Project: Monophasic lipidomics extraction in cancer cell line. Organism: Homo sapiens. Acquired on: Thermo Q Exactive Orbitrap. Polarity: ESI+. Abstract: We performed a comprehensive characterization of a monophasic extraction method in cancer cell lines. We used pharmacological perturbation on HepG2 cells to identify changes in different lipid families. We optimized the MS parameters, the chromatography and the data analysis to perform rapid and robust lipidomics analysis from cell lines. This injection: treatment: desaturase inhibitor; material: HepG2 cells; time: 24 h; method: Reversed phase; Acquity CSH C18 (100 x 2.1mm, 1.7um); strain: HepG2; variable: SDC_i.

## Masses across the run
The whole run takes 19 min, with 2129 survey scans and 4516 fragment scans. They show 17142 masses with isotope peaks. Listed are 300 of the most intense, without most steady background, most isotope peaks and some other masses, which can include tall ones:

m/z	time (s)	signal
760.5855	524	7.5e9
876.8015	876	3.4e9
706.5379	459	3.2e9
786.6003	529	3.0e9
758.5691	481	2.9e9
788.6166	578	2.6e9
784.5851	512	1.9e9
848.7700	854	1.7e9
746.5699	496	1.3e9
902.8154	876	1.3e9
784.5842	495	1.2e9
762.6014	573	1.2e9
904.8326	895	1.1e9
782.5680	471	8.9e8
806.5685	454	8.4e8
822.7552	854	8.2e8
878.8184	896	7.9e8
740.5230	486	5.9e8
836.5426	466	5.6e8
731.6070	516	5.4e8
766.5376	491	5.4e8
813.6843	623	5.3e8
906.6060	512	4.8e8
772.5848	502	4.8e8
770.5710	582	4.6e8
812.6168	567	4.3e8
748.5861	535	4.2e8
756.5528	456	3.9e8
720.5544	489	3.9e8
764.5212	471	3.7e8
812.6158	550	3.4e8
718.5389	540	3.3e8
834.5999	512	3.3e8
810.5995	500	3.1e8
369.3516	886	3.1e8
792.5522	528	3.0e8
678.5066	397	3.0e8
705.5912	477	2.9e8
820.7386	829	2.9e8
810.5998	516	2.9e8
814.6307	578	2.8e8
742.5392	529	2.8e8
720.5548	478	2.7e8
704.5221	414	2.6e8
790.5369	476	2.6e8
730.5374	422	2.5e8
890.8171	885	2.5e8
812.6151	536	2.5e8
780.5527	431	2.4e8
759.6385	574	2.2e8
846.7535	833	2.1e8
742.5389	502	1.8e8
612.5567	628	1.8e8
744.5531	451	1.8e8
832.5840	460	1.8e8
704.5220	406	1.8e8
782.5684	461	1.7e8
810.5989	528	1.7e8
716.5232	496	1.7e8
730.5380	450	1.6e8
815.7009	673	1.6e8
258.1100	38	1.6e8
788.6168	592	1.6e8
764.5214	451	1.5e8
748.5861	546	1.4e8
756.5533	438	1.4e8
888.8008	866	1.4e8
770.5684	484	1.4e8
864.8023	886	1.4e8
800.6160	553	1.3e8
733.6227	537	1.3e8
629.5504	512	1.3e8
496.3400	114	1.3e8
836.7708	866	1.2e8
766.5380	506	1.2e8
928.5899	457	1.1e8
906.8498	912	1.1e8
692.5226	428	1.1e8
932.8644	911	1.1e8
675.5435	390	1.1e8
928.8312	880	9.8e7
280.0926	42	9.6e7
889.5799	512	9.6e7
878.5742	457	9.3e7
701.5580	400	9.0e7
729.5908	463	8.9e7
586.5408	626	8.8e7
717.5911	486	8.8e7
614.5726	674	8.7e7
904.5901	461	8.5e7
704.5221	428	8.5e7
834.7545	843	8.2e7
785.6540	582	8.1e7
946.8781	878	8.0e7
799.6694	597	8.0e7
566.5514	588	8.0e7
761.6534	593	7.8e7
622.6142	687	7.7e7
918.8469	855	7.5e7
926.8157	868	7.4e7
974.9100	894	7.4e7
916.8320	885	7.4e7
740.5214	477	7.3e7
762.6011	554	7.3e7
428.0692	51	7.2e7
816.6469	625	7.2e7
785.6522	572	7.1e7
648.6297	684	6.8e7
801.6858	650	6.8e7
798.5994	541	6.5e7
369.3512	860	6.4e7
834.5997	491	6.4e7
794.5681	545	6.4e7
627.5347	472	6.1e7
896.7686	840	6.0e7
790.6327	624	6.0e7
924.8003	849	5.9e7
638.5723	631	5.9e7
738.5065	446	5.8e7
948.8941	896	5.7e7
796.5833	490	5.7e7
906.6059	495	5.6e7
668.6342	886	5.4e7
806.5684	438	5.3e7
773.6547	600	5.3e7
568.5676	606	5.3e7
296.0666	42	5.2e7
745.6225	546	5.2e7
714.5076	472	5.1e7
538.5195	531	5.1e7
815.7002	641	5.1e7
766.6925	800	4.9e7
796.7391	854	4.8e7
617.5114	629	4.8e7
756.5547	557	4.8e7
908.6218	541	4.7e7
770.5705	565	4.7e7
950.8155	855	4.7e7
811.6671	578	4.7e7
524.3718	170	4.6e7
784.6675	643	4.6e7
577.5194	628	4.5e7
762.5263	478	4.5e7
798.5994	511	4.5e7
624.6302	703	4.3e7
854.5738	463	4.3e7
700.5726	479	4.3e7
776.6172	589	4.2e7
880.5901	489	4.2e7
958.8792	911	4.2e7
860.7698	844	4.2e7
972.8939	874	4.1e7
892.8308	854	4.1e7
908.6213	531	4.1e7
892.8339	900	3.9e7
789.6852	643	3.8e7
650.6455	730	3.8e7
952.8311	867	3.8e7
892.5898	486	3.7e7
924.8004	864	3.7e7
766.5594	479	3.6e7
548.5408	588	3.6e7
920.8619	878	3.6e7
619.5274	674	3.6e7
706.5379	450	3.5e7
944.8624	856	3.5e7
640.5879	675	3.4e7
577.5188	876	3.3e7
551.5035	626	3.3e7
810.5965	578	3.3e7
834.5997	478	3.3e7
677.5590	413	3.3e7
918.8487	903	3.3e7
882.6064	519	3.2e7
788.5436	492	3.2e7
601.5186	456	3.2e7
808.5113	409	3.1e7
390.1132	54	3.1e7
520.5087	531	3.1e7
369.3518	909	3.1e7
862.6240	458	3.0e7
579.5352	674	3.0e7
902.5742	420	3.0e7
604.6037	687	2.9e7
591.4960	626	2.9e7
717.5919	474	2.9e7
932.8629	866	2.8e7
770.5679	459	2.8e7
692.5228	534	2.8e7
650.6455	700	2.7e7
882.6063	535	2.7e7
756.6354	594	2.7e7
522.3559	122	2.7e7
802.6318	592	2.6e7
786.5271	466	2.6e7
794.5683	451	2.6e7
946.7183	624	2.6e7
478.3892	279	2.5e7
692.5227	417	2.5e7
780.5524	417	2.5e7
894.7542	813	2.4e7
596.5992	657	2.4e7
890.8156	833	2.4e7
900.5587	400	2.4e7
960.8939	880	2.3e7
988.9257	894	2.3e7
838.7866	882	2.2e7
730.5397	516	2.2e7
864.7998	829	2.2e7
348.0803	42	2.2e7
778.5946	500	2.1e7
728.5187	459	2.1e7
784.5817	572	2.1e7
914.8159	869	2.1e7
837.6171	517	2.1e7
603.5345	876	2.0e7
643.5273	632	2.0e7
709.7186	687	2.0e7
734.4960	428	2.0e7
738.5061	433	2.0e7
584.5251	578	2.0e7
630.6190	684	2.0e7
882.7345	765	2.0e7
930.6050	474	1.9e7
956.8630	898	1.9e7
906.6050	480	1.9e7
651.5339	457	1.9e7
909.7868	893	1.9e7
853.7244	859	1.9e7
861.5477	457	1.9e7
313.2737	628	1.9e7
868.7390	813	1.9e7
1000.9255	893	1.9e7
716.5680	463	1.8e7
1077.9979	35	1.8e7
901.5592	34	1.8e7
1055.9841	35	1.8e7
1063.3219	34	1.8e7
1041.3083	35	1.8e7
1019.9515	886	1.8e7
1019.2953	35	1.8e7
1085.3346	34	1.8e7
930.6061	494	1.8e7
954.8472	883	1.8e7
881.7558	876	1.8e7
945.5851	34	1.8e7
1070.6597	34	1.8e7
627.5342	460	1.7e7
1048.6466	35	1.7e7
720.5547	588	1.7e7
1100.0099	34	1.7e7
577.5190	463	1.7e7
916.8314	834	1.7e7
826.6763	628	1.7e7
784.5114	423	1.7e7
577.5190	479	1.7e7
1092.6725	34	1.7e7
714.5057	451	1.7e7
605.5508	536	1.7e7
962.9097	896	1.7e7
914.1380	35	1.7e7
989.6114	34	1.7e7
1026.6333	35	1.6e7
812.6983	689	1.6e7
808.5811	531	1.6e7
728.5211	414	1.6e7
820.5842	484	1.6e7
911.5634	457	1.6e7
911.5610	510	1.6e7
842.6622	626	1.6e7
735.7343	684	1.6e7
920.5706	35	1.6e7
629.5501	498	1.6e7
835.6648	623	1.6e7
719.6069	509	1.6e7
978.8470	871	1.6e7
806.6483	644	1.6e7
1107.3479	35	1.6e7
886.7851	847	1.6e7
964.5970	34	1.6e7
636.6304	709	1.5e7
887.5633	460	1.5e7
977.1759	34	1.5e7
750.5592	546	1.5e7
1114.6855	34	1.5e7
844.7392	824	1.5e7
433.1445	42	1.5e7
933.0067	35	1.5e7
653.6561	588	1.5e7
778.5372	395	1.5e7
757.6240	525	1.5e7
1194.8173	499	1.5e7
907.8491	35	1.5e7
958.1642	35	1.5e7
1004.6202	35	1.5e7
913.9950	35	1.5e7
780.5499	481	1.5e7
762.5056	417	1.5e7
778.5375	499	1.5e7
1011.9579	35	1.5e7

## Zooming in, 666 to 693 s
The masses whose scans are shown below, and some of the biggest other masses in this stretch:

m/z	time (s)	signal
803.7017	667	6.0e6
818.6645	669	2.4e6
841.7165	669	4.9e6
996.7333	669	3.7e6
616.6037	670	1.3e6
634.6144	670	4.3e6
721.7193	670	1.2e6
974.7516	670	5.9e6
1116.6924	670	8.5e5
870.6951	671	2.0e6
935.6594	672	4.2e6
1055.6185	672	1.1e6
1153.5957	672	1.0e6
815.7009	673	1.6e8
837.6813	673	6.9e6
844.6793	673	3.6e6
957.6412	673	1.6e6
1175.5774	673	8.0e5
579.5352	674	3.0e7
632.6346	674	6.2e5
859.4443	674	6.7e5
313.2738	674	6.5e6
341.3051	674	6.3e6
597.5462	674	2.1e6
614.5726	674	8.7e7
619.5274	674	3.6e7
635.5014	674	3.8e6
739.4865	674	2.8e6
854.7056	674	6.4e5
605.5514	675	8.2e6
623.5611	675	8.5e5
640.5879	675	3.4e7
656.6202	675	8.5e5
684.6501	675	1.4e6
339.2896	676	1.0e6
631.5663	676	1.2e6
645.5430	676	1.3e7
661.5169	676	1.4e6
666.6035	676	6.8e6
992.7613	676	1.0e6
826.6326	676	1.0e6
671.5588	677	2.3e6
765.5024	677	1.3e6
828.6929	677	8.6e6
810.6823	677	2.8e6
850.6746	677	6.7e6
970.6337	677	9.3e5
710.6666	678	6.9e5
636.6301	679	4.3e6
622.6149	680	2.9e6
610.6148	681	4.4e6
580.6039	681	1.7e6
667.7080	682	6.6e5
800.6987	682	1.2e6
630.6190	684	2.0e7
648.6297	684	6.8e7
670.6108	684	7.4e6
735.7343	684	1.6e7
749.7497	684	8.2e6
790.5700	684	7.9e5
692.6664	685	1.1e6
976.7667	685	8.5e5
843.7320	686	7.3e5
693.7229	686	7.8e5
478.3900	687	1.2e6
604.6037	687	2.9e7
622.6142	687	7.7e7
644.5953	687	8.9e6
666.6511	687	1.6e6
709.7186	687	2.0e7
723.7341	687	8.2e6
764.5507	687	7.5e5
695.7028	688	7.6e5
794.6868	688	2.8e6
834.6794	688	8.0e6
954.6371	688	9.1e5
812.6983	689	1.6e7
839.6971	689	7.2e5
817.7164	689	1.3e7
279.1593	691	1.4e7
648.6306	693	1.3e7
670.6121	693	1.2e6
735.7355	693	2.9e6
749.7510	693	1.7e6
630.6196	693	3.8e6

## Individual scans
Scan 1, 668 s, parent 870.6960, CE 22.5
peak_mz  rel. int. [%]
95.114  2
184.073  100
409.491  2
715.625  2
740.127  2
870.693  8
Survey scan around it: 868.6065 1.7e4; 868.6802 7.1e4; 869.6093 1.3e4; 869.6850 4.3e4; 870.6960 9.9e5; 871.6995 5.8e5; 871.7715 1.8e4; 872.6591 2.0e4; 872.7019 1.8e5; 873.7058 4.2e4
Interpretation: Lipid: PC 42:2 (C50H96NO8P, [M+H]+).
Fragment ions: 184.073 C5H15NO4P+ | 870.693 C50H97NO8P+ (precursor)

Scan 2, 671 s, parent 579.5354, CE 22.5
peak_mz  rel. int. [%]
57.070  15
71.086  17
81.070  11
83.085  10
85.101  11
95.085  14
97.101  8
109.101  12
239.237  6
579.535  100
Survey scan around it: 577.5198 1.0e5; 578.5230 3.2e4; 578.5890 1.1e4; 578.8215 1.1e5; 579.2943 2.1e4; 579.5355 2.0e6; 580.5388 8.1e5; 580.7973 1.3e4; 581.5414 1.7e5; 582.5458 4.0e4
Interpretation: Ion formula C37H71O4+; adduct and structure open. Estimated probability 1.00. Class: Glycerolipids.
Fragment ions: 57.070 C4H9+ | 71.086 C5H11+ | 81.070 C6H9+ | 83.085 C6H11+ | 85.101 C6H13+ | 95.085 C7H11+ | 97.101 C7H13+ | 109.101 C8H13+ | 239.237 C16H31O+ | 579.535 C37H71O4+ (precursor)

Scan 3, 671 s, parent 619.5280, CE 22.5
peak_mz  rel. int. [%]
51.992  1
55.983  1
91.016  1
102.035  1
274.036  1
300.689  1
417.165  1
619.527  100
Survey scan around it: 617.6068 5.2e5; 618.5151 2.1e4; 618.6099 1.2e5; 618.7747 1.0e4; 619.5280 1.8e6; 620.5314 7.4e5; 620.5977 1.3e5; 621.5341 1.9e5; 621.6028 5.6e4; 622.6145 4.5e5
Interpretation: Ion formula C37H72NaO5+; adduct and structure open. Another ion of the same compound would help confirm this.

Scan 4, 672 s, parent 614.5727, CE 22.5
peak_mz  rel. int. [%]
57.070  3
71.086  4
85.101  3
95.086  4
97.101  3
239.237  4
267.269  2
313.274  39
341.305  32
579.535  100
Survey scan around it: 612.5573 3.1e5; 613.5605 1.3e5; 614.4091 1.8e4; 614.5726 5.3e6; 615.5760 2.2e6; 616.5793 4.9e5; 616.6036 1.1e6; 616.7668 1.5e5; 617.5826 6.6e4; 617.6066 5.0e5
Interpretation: Comes out with scan 3, and the two masses fit one molecule, C37H72O5, as [M+Na]+ there and [M+NH4]+ here. [M+NH4]+ of DG 16:0_18:0, C37H72O5 (rule-based lipid annotation).
Fragment ions: 239.237 C16H31O+ | 313.274 C19H37O3+ | 341.305 C21H41O3+ | 579.535 C37H71O4+ (H2O + NH3 lost)

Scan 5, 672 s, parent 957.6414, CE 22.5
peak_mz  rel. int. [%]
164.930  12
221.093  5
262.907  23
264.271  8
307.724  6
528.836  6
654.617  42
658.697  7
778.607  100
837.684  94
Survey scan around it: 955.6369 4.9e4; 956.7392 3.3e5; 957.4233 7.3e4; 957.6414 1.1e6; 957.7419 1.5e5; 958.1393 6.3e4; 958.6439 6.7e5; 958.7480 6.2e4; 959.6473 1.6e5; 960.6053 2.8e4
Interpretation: Likely salt cluster ion: H15NO31P7Na6K2+. Estimated probability 0.66.

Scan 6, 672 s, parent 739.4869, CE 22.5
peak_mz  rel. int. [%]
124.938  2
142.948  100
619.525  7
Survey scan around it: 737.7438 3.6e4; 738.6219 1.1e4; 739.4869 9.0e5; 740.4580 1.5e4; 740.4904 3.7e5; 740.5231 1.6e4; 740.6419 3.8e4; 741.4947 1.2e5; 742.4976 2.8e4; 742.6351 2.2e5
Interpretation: Candidate ion formulas, none certain: C38H77O7P2S+, score 0.18.

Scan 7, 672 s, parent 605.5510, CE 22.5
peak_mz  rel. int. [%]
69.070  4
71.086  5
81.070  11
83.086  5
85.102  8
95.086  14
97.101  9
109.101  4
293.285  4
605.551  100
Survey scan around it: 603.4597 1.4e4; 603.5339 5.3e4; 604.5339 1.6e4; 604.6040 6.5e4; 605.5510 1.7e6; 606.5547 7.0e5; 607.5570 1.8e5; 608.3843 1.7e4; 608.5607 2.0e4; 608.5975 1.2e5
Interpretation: Ion formula C39H73O4+; adduct and structure open. Estimated probability 0.99. Class: Glycerolipids.
Fragment ions: 69.070 C5H9+ | 71.086 C5H11+ | 81.070 C6H9+ | 83.086 C6H11+ | 85.102 C6H13+ | 95.086 C7H11+ | 97.101 C7H13+ | 109.101 C8H13+ | 293.285 C20H37O+ | 605.551 C39H73O4+ (precursor)

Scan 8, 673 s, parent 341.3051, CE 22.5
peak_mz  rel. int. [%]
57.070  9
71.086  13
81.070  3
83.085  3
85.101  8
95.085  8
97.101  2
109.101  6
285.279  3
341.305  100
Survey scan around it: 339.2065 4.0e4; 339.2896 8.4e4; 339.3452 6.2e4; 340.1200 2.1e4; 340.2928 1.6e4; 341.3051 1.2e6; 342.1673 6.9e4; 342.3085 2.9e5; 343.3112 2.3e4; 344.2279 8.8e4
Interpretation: Comes out with scan 4, whose fragments include this mass, so it may be a piece broken off in the ion source. Going by this scan only: Ion formula C21H41O3+; adduct and structure open. Estimated probability 1.00. Class: Glycerolipids. May be an in-source fragment.
Fragment ions: 57.070 C4H9+ | 71.086 C5H11+ | 81.070 C6H9+ | 83.085 C6H11+ | 85.101 C6H13+ | 95.085 C7H11+ | 97.101 C7H13+ | 109.101 C8H13+ | 285.279 C18H37O2+ (C3H4O lost) | 341.305 C21H41O3+ (precursor)

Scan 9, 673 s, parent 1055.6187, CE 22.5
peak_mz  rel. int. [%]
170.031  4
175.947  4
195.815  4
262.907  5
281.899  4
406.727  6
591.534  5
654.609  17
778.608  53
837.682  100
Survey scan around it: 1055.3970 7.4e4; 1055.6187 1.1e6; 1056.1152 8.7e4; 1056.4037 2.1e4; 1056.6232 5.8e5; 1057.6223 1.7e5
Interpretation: Likely salt cluster ion: C2H17NO32S2P6Na7K2+. Estimated probability 0.67.

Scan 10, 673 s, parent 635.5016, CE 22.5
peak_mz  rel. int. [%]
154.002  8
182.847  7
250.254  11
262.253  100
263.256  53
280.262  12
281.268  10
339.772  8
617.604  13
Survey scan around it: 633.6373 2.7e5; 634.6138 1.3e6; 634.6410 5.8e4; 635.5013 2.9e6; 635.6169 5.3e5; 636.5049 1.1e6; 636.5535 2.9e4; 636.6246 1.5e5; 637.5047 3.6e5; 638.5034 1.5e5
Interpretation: Elutes with scan 4, and the two masses fit one molecule, C37H72O5, as [M+NH4]+ there and [M+K]+ here. That would make the ion C37H72KO5+.

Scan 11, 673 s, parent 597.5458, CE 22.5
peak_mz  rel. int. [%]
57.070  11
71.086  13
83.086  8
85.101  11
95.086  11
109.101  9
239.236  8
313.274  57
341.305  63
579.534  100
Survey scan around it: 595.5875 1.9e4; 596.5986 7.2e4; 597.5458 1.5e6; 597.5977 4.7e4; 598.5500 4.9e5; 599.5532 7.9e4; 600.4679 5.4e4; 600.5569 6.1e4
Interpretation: Appears at about the same time as scan 4, and together they fit one molecule, C37H72O5, as [M+NH4]+ there and [M+H]+ here. The ion is then C37H73O5+.
Fragment ions: 57.070 C4H9+ | 71.086 C5H11+ | 83.086 C6H11+ | 85.101 C6H13+ | 95.086 C7H11+ | 109.101 C8H13+ | 239.236 C16H31O+ | 313.274 C19H37O3+ | 341.305 C21H41O3+ | 579.534 C37H71O4+ (H2O lost)

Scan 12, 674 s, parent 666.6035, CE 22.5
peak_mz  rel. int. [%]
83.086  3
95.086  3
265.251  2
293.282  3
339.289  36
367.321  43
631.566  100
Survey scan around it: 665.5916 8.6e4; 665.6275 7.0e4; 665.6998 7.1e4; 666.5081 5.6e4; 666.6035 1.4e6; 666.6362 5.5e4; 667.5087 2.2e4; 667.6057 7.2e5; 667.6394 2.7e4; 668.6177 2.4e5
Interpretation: The fragments point to diacylglycerol: DG 18:1_20:1, C41H76O5, [M+NH4]+. Chain lengths come from the fragments; sn-positions and double-bond positions are open.
Fragment ions: 339.289 C21H39O3+ | 367.321 C23H43O3+ | 631.566 C41H75O4+ (H2O + NH3 lost)

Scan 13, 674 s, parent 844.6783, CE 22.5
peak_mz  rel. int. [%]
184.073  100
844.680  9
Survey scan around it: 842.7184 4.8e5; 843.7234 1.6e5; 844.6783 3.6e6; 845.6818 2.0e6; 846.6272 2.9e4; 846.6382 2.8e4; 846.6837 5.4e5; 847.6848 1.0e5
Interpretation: Likely formula C48H94NO8P ([M+H]+, ion C48H95NO8P+). Estimated probability 0.75. Class: Glycerophospholipids. This scan alone may not settle the call.
Fragment ions: 184.073 C5H15NO4P+ | 844.680 C48H95NO8P+ (precursor)

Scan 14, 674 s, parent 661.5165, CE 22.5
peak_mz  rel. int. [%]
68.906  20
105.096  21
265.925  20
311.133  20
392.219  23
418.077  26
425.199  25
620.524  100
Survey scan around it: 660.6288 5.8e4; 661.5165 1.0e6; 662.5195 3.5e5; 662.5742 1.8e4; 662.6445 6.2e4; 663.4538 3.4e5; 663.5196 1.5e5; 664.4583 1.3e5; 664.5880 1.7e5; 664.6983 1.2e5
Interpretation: Ion formula C39H74KO5+; adduct and structure open. Another ion of the same compound would help confirm this. Much of the strong signal is not assigned to this ion.

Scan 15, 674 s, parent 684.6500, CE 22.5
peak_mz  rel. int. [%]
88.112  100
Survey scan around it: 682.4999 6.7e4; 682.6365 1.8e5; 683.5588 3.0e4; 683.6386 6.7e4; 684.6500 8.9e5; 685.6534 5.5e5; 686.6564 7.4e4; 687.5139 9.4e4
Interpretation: Best ion formula, uncertain: C42H86NO5+. Estimated probability 0.58.
Fragment ions: 88.112 C5H14N+

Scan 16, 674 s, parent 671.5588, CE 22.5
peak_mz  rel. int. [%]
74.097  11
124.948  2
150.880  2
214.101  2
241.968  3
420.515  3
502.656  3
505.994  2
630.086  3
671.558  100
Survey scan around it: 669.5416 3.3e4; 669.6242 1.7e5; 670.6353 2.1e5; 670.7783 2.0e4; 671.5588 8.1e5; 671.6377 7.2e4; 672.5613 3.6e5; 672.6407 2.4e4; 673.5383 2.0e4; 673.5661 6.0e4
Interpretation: Comes out with scan 12, and together they fit one molecule, C41H76O5, as [M+NH4]+ there and [M+Na]+ here. That would make the ion C41H76NaO5+.

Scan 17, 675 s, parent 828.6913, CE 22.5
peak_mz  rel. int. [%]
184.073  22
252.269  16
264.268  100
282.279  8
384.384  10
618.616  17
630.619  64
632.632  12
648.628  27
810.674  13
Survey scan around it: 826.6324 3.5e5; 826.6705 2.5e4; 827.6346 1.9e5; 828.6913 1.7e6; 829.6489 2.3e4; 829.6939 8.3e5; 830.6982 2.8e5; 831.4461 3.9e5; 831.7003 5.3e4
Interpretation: Likely formula C48H93NO9 ([M+H]+, ion C48H94NO9+). Estimated probability 0.93. Class: Sphingolipids.
Fragment ions: 252.269 C17H34N+ | 264.268 C18H34N+ | 282.279 C18H36NO+ | 384.384 C24H50NO2+ | 618.616 C41H80NO2+ | 630.619 C42H80NO2+ | 632.632 C42H82NO2+ | 648.628 C42H82NO3+

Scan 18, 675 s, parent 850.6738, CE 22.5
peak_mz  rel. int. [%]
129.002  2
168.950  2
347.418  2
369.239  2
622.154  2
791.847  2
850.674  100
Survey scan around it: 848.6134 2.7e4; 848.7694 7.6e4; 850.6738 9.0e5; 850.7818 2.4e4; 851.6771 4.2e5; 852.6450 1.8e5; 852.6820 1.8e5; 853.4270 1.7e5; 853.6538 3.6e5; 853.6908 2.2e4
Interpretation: Appears at about the same time as scan 17, and the two masses fit one molecule, C48H93NO9, as [M+H]+ there and [M+Na]+ here. That would make the ion C48H93NNaO9+.

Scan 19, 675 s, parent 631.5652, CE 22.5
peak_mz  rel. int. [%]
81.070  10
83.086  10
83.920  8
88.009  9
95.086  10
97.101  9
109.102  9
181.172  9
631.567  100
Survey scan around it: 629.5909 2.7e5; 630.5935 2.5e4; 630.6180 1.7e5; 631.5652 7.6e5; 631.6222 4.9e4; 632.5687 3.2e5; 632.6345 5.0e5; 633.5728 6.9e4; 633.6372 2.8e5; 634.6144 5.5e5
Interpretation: Comes out with scan 12, which has this ion among its fragments, so it may be a piece formed before the scan. Going by this scan only: Best ion formula, uncertain: C41H75O4+.
Fragment ions: 81.070 C6H9+ | 83.086 C6H11+ | 95.086 C7H11+ | 97.101 C7H13+ | 109.102 C8H13+ | 631.567 C41H75O4+ (precursor)

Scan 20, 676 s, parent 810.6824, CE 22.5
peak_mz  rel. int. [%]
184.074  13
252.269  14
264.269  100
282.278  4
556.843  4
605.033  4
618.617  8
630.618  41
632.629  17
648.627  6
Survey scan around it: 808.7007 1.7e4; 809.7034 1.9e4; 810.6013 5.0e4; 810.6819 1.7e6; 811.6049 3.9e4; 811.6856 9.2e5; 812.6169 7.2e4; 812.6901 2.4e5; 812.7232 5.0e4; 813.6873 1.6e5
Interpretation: Comes out with scan 17, and the two masses fit one molecule, C48H93NO9, as [M+H]+ there and [M+H-H2O]+ here. Without that clue: Fragments are those of a hexosylceramide. Mass fits HexCer 18:1;O2/24:1, C48H91NO8, as [M+H]+.
Fragment ions: 252.269 C17H34N+ | 264.269 C18H34N+ | 282.278 C18H36NO+ | 618.617 C41H80NO2+ | 630.618 C42H80NO2+ | 632.629 C46H80+• | 648.627 C42H82NO3+

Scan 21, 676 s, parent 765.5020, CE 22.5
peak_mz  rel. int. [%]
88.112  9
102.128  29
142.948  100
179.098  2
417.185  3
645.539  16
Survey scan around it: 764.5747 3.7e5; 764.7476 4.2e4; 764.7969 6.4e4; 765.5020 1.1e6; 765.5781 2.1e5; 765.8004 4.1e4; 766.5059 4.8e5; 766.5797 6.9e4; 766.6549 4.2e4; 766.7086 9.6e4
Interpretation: Fragments with one fitting formula: 102.128 C6H16N+, 88.112 C5H14N+.

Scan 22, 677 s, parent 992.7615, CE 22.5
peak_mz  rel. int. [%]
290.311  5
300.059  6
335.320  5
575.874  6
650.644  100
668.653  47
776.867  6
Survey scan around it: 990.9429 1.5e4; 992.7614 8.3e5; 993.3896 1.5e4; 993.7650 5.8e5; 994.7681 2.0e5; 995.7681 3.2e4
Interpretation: Best ion formula, uncertain: C54H106NO14+. Estimated probability 0.50.
Fragment ions: 650.644 C42H84NO3+ | 668.653 C42H86NO4+

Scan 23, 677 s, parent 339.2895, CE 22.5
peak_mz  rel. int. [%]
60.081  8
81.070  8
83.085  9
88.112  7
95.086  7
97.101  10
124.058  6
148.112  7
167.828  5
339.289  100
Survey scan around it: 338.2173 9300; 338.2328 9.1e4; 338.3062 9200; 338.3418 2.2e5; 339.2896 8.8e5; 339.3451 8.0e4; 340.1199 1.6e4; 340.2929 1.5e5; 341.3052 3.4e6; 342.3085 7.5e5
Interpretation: Best ion formula, uncertain: C21H39O3+. May be an in-source fragment. Estimated probability 0.72.
Fragment ions: 81.070 C6H9+ | 83.085 C6H11+ | 95.086 C7H11+ | 97.101 C7H13+ | 339.289 C21H39O3+ (precursor)

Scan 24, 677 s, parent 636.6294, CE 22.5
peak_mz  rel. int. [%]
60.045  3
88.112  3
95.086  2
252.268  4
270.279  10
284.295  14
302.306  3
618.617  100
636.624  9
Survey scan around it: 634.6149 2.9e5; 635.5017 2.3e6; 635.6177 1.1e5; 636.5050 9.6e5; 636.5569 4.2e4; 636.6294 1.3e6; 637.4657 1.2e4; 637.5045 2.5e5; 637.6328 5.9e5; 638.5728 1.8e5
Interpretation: Tentatively the lipid Cer 41:1;O2 (C41H81NO3, [M+H]+). Estimated probability 0.53.
Fragment ions: 270.279 C17H36NO+ | 284.295 C18H38NO+ | 618.617 C41H80NO2+ (H2O lost) | 636.624 C41H82NO3+ (precursor)

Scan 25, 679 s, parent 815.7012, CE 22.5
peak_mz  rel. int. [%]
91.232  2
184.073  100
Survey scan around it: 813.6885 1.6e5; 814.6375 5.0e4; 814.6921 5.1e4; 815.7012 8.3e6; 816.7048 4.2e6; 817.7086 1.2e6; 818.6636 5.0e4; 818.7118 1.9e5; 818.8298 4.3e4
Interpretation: Likely formula C47H95N2O6P ([M+H]+, ion C47H96N2O6P+). Estimated probability 0.90.
Fragment ions: 184.073 C5H15NO4P+

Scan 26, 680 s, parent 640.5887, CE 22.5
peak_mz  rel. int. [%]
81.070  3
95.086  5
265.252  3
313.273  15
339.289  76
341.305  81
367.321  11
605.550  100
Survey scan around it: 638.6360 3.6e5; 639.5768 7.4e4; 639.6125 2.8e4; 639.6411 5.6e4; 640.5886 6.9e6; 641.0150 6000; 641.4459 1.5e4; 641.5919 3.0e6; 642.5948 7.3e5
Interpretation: Appears at about the same time as scan 14, and together they fit one molecule, C39H74O5, as [M+K]+ there and [M+NH4]+ here. The fragments point to diacylglycerol: DG 18:0_18:1, C39H74O5, [M+NH4]+.
Fragment ions: 95.086 C7H11+ | 313.273 C19H37O3+ | 339.289 C21H39O3+ | 341.305 C21H41O3+ | 367.321 C23H43O3+ | 605.550 C39H73O4+ (H2O + NH3 lost)

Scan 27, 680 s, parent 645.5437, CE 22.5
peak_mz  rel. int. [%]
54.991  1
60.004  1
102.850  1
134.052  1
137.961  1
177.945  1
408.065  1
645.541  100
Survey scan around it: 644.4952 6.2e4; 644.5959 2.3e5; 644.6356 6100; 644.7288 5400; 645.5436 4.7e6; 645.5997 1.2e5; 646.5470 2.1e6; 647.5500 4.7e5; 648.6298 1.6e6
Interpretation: Appears at about the same time as scan 26, and together they fit one molecule, C39H74O5, as [M+NH4]+ there and [M+Na]+ here. The ion is then C39H74NaO5+.

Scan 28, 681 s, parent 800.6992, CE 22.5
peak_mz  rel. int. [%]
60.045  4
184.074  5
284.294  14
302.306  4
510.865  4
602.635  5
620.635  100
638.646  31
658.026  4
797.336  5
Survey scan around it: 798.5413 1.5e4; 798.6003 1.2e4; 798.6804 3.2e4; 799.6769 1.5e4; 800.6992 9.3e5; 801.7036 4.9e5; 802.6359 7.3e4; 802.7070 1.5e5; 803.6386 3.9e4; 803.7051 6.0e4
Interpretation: Likely the lipid HexCer 41:0;O2 (C47H93NO8, [M+H]+). Estimated probability 0.76.
Fragment ions: 60.045 C2H6NO+ | 284.294 C18H38NO+ | 302.306 C18H40NO2+ | 620.635 C41H82NO2+ | 638.646 C41H84NO3+

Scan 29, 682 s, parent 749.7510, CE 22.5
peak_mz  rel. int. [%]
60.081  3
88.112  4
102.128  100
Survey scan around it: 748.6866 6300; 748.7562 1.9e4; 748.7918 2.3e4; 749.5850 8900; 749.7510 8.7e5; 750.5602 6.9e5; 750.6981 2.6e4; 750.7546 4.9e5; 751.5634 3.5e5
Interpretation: Fragments with one fitting formula: 102.128 C6H16N+. Candidate ion formulas, none certain: C48H97N2O3+, score 0.28.

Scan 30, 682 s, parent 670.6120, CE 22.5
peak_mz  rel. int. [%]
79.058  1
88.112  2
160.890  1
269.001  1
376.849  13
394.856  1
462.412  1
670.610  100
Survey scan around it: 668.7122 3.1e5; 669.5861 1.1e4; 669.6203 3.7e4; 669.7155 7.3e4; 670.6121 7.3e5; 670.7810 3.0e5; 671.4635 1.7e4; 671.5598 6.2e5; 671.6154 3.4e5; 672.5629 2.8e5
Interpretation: Ion formula C42H81NNaO3+; adduct and structure open. Another ion of the same compound would help confirm this.

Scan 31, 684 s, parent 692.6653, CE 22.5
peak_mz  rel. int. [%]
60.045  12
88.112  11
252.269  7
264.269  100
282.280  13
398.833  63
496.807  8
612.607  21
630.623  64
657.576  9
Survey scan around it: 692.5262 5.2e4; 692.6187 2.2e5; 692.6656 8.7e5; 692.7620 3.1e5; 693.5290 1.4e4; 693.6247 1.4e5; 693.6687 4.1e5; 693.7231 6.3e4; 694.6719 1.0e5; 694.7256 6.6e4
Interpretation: Fragments with one fitting formula: 88.112 C5H14N+, 60.045 C2H6NO+.

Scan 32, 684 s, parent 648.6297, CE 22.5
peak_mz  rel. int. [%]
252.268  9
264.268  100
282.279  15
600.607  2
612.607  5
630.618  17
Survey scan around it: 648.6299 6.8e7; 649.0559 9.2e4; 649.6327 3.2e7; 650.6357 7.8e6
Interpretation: ceramide; Cer 18:1;O2/24:1; C42H81NO3; [M+H]+.
Fragment ions: 252.268 C17H34N+ | 264.268 C18H34N+ | 282.279 C18H36NO+ | 612.607 C42H78NO+ (2 H2O lost) | 630.618 C42H80NO2+ (H2O lost)

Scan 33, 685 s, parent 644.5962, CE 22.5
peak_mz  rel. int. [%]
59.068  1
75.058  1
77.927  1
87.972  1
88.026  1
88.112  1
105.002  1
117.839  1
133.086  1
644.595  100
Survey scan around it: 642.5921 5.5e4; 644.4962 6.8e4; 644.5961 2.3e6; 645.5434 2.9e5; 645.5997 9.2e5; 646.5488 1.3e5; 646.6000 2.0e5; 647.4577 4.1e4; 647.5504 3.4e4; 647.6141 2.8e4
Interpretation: Ion formula C40H79NNaO3+; adduct and structure open. Another ion of the same compound would help confirm this.

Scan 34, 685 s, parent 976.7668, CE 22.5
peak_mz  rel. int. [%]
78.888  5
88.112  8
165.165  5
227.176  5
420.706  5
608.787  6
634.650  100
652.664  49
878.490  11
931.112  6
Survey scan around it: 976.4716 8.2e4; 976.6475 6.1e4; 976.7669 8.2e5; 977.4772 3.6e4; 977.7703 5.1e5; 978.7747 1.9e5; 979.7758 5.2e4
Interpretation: Likely formula C54H105NO13 ([M+H]+, ion C54H106NO13+). Estimated probability 0.81. Class: Sphingolipids.
Candidates for C54H105NO13 [M+H]+, with the chance of each: CCCCCCCCCCCCCCCCCCCCCCCC(=O)NC(COC1OC(COC2OC(CO)C(O)C(O)C2O)C(O)C(O)C1O)C(O)CCCCCCCCCCCCCCC: 0.11 | something else: 0.89
Fragment ions: 88.112 C5H14N+ | 634.650 C42H84NO2+ | 652.664 C42H86NO3+

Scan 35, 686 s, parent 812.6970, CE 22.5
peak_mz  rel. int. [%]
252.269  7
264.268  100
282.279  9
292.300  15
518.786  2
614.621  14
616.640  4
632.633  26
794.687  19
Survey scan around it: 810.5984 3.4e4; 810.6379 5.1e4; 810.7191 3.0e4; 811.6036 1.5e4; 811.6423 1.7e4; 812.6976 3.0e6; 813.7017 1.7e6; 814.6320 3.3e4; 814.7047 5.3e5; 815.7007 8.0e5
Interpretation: hexosylceramide; HexCer 18:1;O2/24:0; C48H93NO8; [M+H]+. Double-bond positions are not determined.
Fragment ions: 252.269 C17H34N+ | 264.268 C18H34N+ | 282.279 C18H36NO+ | 292.300 C20H38N+ | 614.621 C42H80NO+ | 616.640 C42H82NO+ | 632.633 C42H82NO2+ | 794.687 C48H92NO7+ (H2O lost)

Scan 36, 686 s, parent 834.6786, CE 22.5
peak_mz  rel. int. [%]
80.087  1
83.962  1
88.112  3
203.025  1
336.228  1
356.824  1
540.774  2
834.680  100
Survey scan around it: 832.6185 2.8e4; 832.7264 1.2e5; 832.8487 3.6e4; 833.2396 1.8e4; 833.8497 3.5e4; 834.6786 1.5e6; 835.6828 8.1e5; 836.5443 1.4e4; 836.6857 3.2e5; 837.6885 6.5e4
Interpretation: Elutes with scan 35, and the two masses fit one molecule, C48H93NO8, as [M+H]+ there and [M+Na]+ here. That would make the ion C48H93NNaO8+.

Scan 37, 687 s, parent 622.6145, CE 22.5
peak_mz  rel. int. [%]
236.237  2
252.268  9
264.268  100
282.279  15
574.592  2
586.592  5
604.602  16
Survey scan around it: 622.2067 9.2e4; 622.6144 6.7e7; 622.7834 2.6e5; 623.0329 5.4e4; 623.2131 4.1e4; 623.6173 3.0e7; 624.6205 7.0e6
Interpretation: ceramide; Cer 18:1;O2/22:0; C40H79NO3; [M+H]+.
Fragment ions: 252.268 C17H34N+ | 264.268 C18H34N+ | 282.279 C18H36NO+ | 586.592 C40H76NO+ (2 H2O lost) | 604.602 C40H78NO2+ (H2O lost)

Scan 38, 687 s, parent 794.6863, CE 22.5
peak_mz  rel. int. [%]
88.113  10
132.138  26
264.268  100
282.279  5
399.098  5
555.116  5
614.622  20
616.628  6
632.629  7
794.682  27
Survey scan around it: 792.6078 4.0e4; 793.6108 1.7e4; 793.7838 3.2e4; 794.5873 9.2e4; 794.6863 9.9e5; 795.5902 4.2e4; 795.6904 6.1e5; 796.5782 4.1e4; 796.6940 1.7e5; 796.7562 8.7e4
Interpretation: Appears at about the same time as scan 35, and together they fit one molecule, C48H93NO8, as [M+H]+ there and [M+H-H2O]+ here. The ion is then C48H92NO7+.
Fragment ions: 88.113 C5H14N+ | 132.138 C7H18NO+ | 264.268 C18H34N+ | 282.279 C18H36NO+ | 614.622 C42H80NO+ | 794.682 C48H92NO7+ (precursor)

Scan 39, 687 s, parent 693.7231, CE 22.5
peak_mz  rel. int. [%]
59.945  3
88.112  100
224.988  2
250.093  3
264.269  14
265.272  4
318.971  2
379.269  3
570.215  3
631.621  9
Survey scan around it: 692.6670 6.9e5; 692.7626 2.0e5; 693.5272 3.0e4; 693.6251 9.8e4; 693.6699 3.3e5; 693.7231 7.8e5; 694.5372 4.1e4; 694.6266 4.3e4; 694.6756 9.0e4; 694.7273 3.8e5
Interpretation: Fragments with one fitting formula: 88.112 C5H14N+. Candidate ion formulas, none certain: C45H93N2O2+, score 0.42.

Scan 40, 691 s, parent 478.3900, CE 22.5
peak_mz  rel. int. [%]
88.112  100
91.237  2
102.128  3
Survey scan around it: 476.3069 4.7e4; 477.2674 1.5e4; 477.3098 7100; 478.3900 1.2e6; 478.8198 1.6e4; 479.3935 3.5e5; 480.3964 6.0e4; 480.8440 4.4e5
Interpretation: Ion formula C29H52NO4+; adduct and structure open. Estimated probability 0.97.
Fragment ions: 88.112 C5H14N+

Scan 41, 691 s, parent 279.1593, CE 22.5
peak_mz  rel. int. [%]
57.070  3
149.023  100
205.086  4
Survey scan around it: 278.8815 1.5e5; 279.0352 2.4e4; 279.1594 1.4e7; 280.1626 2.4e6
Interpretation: Likely formula C16H22O4 ([M+H]+, ion C16H23O4+). Estimated probability 0.74. Class: Benzene and substituted derivatives.
Candidates for C16H22O4 [M+H]+, with the chance of each: Dibutyl phthalate, CCCCOC(=O)c1ccccc1C(=O)OCCCC: 0.44 | Diisobutyl phthalate, CC(C)COC(=O)c1ccccc1C(=O)OCC(C)C: 0.07 | Butyl isobutyl phthalate, CCCCOC(=O)c1ccccc1C(=O)OCC(C)C: 0.06 | Octyl hydrogen phthalate, CCCCCCCCOC(=O)c1ccccc1C(=O)O: 0.05 | something else: 0.38
Fragment ions: 149.023 C8H5O3+

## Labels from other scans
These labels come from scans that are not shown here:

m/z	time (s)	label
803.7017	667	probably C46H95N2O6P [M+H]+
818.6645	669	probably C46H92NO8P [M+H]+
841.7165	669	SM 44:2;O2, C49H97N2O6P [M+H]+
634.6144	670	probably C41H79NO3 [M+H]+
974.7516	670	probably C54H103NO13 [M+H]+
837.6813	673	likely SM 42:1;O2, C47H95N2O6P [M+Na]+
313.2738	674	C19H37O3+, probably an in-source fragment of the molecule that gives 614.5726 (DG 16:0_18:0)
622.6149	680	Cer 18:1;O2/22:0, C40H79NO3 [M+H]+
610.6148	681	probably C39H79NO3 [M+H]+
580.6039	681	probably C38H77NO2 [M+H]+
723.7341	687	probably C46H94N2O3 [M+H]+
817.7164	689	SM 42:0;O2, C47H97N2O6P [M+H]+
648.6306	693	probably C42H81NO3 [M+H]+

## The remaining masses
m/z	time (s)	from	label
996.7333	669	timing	probably [M+Na]+ of the molecule that gives 974.7516 (C54H103NO13)
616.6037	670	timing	probably [M+H-H2O]+ of the molecule that gives 634.6144 (C41H79NO3)
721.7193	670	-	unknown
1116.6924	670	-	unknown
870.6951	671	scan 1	PC 42:2, C50H96NO8P [M+H]+
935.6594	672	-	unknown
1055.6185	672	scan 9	probably a salt cluster ion
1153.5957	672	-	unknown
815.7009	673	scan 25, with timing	probably [M+H]+ of the molecule that gives 837.6813 (likely SM 42:1;O2)
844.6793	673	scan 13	probably C48H94NO8P [M+H]+
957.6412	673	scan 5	probably a salt cluster ion
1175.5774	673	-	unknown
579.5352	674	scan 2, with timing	probably [M+H-H2O]+ of the molecule that gives 614.5726 (DG 16:0_18:0)
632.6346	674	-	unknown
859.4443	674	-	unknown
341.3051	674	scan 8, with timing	C21H41O3+, probably an in-source fragment of the molecule that gives 614.5726 (DG 16:0_18:0)
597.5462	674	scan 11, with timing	probably [M+H]+ of the molecule that gives 614.5726 (DG 16:0_18:0)
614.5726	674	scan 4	DG 16:0_18:0, C37H72O5 [M+NH4]+
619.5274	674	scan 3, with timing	probably [M+Na]+ of the molecule that gives 614.5726 (DG 16:0_18:0)
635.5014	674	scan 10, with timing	probably [M+K]+ of the molecule that gives 614.5726 (DG 16:0_18:0)
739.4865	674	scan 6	unknown
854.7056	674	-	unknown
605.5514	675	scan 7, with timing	C39H73O4+, probably an in-source fragment of the molecule that gives 640.5879 (DG 18:0_18:1)
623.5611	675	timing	probably [M+H]+ of the molecule that gives 640.5879 (DG 18:0_18:1)
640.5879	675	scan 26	DG 18:0_18:1, C39H74O5 [M+NH4]+
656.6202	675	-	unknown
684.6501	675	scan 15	tentatively C42H86NO5+
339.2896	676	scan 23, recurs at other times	tentatively C21H39O3+ (perhaps background, or a peak's tail)
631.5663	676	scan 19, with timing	C41H75O4+, probably an in-source fragment of the molecule that gives 666.6035 (DG 18:1_20:1)
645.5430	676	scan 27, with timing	probably [M+Na]+ of the molecule that gives 640.5879 (DG 18:0_18:1)
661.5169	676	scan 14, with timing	probably [M+K]+ of the molecule that gives 640.5879 (DG 18:0_18:1)
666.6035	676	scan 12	DG 18:1_20:1, C41H76O5 [M+NH4]+
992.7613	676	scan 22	tentatively C54H106NO14+
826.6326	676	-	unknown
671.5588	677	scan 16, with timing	probably [M+Na]+ of the molecule that gives 666.6035 (DG 18:1_20:1)
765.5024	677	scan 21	unknown
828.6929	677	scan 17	probably C48H93NO9 [M+H]+
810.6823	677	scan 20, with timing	HexCer 18:1;O2/24:1, C48H91NO8 [M+H]+, though it may just be [M+H-H2O]+ of the molecule that gives 828.6929 (C48H93NO9)
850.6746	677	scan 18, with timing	probably [M+Na]+ of the molecule that gives 828.6929 (C48H93NO9)
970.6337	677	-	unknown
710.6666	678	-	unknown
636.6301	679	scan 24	tentatively Cer 41:1;O2, C41H81NO3 [M+H]+
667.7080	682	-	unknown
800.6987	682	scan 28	likely HexCer 41:0;O2, C47H93NO8 [M+H]+
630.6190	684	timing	probably [M+H-H2O]+ of the molecule that gives 648.6297 (Cer 18:1;O2/24:1)
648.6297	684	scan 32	Cer 18:1;O2/24:1, C42H81NO3 [M+H]+
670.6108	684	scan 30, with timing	probably [M+Na]+ of the molecule that gives 648.6297 (Cer 18:1;O2/24:1)
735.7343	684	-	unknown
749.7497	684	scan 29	unknown
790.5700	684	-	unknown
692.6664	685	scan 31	unknown
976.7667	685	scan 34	probably C54H105NO13 [M+H]+
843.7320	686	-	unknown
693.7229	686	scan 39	unknown
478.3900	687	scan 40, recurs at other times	C29H52NO4+ (perhaps background, or a peak's tail)
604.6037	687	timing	probably [M+H-H2O]+ of the molecule that gives 622.6142 (Cer 18:1;O2/22:0)
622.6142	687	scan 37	Cer 18:1;O2/22:0, C40H79NO3 [M+H]+
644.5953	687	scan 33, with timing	probably [M+Na]+ of the molecule that gives 622.6142 (Cer 18:1;O2/22:0)
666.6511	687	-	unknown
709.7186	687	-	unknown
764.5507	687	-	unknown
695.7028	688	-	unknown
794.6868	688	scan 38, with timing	probably [M+H-H2O]+ of the molecule that gives 812.6983 (HexCer 18:1;O2/24:0)
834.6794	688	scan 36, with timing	probably [M+Na]+ of the molecule that gives 812.6983 (HexCer 18:1;O2/24:0)
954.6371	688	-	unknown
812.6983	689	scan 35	HexCer 18:1;O2/24:0, C48H93NO8 [M+H]+
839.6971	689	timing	probably [M+Na]+ of the molecule that gives 817.7164 (SM 42:0;O2)
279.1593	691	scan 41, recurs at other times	probably C16H22O4 [M+H]+ (perhaps background, or a peak's tail)
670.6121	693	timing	probably [M+Na]+ of the molecule that gives 648.6306 (C42H81NO3)
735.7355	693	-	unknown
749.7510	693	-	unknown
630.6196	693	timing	probably [M+H-H2O]+ of the molecule that gives 648.6306 (C42H81NO3)

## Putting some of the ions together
- At 670 s, 2 masses probably come from one molecule, C54H103NO13: 974.7516 [M+H]+ and 996.7333 [M+Na]+.
- At 670 s, 2 masses probably come from one molecule, C41H79NO3: 634.6144 [M+H]+ and 616.6037 [M+H-H2O]+.
- At 673 s, 2 masses probably come from one molecule, likely SM 42:1;O2 (C47H95N2O6P): 837.6813 [M+Na]+ and 815.7009 [M+H]+.
- At 674 s, 7 masses probably come from one molecule, DG 16:0_18:0 (C37H72O5): 614.5726 [M+NH4]+, 597.5462 [M+H]+, 619.5274 [M+Na]+, 635.5014 [M+K]+, 579.5352 [M+H-H2O]+, 313.2738 fragment and 341.3051 fragment.
- At 675 s, 5 masses probably come from one molecule, DG 18:0_18:1 (C39H74O5): 640.5879 [M+NH4]+, 623.5611 [M+H]+, 645.5430 [M+Na]+, 661.5169 [M+K]+ and 605.5514 fragment.
- At 676 s, 3 masses probably come from one molecule, DG 18:1_20:1 (C41H76O5): 666.6035 [M+NH4]+, 671.5588 [M+Na]+ and 631.5663 fragment.
- At 677 s, 2 masses probably come from one molecule, C48H93NO9: 828.6929 [M+H]+ and 850.6746 [M+Na]+.
- At 684 s, 3 masses probably come from one molecule, Cer 18:1;O2/24:1 (C42H81NO3): 648.6297 [M+H]+, 670.6108 [M+Na]+ and 630.6190 [M+H-H2O]+.
- At 687 s, 3 masses probably come from one molecule, Cer 18:1;O2/22:0 (C40H79NO3): 622.6142 [M+H]+, 644.5953 [M+Na]+ and 604.6037 [M+H-H2O]+.
- At 689 s, 3 masses probably come from one molecule, HexCer 18:1;O2/24:0 (C48H93NO8): 812.6983 [M+H]+, 834.6794 [M+Na]+ and 794.6868 [M+H-H2O]+.
- At 689 s, 2 masses probably come from one molecule, SM 42:0;O2 (C47H97N2O6P): 817.7164 [M+H]+ and 839.6971 [M+Na]+.
- At 693 s, 3 masses probably come from one molecule, C42H81NO3: 648.6306 [M+H]+, 670.6121 [M+Na]+ and 630.6196 [M+H-H2O]+.